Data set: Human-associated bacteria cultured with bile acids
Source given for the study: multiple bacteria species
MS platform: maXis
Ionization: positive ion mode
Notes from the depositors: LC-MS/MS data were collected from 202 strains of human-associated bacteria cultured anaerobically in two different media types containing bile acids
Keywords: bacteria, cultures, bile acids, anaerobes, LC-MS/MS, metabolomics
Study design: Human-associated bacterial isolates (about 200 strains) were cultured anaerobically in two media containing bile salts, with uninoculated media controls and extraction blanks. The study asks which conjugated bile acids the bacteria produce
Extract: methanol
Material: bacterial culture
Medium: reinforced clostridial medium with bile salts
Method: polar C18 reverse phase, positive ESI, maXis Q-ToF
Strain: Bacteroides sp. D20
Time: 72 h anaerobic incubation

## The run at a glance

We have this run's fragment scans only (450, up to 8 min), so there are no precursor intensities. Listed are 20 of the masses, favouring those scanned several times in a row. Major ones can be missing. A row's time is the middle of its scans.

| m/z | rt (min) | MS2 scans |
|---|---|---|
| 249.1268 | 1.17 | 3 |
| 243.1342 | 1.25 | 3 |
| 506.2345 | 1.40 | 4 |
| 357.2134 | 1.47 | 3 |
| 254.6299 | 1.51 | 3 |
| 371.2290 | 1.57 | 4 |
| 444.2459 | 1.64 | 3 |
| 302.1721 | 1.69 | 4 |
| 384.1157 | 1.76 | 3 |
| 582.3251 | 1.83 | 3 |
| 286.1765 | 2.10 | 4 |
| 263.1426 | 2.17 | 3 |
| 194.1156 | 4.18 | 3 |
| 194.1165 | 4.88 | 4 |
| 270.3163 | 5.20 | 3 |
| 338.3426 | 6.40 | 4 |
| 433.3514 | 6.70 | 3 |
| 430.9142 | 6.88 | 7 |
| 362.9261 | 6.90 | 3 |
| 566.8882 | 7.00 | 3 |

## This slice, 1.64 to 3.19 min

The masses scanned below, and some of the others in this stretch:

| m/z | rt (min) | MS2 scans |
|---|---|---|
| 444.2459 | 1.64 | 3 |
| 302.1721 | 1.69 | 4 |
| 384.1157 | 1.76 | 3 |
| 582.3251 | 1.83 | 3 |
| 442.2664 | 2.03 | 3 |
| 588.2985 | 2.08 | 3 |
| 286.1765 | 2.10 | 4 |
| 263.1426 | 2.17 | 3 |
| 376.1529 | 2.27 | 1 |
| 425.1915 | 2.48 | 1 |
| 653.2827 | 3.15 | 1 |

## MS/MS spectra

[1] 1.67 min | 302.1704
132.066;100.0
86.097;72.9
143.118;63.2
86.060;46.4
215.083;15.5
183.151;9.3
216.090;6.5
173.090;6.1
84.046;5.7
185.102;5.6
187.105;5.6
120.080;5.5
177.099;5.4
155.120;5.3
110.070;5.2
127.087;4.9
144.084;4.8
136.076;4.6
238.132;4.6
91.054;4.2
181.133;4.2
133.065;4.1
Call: Ion C13H24N3O5+, likely [M+H]+ of C13H23N3O5; structure open.
Peak formulas, by exact mass:
  86.060 C4H8NO+
  86.097 C5H12N+
  91.054 C7H7+
  127.087 C6H11N2O+ loss of C7H13NO4
  132.066 C5H10NO3+ loss of C8H14N2O2
  133.065 C9H9O+
  136.076 C8H10NO+ loss of C5H14N2O4
  143.118 C7H15N2O+ loss of C6H9NO4
Candidates for C13H23N3O5 [M+H]+, with the chance of each:
  CC(C)CC(NC(=O)CN)C(=O)N1CC(O)CC1C(=O)O (0.27)
  CCC(C)C(NC(=O)CN)C(=O)N1CC(O)CC1C(=O)O (in silico) (0.06)
  none of these (0.67)

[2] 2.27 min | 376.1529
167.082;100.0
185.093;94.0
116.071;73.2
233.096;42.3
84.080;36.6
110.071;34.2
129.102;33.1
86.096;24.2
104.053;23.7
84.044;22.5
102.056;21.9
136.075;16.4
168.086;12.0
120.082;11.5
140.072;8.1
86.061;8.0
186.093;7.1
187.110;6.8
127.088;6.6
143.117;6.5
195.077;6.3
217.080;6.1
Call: Ion C15H26N3O6S+, likely [M+H]+ of C15H25N3O6S; structure open.
Peak formulas, by exact mass:
  84.044 C4H6NO+
  84.080 C5H10N+
  86.061 C4H8NO+
  86.096 C5H12N+
  102.056 C4H8NO2+
  104.053 C4H10NS+
  110.071 C5H8N3+
  116.071 C5H10NO2+
  129.102 C6H13N2O+
  136.075 C8H10NO+
  140.072 C7H10NO2+
  167.082 C8H11N2O2+
  185.093 C8H13N2O3+ loss of C7H13NO3S
  186.093 C12H12NO+
  195.077 C9H11N2O3+ loss of C6H15NO3S
  217.080 C12H13N2S+
  233.096 C9H17N2O3S+ loss of C6H9NO3
Candidates for C15H25N3O6S [M+H]+, with the chance of each:
  Glu-Met-Pro, CSCCC(NC(=O)C(N)CCC(=O)O)C(=O)N1CCCC1C(=O)O (0.48)
  none of these (0.52)

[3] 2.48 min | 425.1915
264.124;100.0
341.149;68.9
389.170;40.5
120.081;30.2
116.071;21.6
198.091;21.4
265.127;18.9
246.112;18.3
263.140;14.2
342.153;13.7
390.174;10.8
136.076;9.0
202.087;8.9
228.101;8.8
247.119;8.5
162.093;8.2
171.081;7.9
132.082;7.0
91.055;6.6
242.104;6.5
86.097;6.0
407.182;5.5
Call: Ion C20H29N2O8+, likely [M+H]+ of C20H28N2O8; structure open.
Peak formulas, by exact mass:
  86.097 C5H12N+
  91.055 C7H7+
  116.071 C5H10NO2+
  120.081 C8H10N+
  136.076 C8H10NO+
  171.081 C12H11O+
  198.091 C13H12NO+
  202.087 C12H12NO2+
  228.101 C14H14NO2+ loss of C6H15NO6
  242.104 C11H16NO5+ loss of C9H13NO3
  246.112 C14H16NO3+ loss of C6H13NO5
  247.119 C11H19O6+ loss of C9H10N2O2
  263.140 C14H19N2O3+ loss of C6H10O5
  264.124 C14H18NO4+ loss of C6H11NO4
  341.149 C19H21N2O4+
  389.170 C20H25N2O6+ loss of 2 H2O
  407.182 C20H27N2O7+ loss of H2O
Candidates for C20H28N2O8 [M+H]+, with the chance of each:
  O=C(CNC(Cc1ccccc1)C(=O)N1CCCC1C(=O)O)C(O)C(O)C(O)CO (in silico) (0.19)
  O=C(O)C1CCCN1C(=O)C(Cc1ccccc1)NCC1(O)OC(CO)C(O)C1O (in silico) (0.04)
  none of these (0.77)

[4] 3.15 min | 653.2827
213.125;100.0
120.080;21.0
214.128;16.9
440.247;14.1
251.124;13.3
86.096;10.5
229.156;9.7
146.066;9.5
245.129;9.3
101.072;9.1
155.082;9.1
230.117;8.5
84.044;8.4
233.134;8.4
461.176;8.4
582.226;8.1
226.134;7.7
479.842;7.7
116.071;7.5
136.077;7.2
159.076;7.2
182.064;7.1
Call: Formula only (level 4): C36H39F3N2O6, [M+H]+.
Peak formulas, by exact mass:
  84.044 C4H6NO+
  86.096 C5H12N+
  101.072 C4H9N2O+
  116.071 C5H10NO2+
  120.080 C8H10N+
  155.082 C7H11N2O2+
  159.076 C6H11N2O3+
  182.064 C6H10F2NO3+
  229.156 C11H21N2O3+
  582.226 C36H31F3NO3+

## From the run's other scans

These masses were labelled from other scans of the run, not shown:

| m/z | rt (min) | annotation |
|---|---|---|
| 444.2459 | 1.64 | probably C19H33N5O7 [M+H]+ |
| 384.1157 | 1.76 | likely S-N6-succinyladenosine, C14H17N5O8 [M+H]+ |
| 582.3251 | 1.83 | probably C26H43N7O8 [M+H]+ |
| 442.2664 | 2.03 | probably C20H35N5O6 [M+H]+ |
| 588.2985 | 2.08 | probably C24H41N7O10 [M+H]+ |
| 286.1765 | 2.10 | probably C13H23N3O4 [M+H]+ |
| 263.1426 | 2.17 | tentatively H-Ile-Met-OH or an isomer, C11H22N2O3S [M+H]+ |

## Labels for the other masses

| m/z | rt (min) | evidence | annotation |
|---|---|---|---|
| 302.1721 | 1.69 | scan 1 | probably C13H23N3O5 [M+H]+ |
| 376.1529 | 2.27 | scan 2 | probably C15H25N3O6S [M+H]+ |
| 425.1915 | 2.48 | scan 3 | probably C20H28N2O8 [M+H]+ |
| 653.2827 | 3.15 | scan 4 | probably C36H39F3N2O6 [M+H]+ |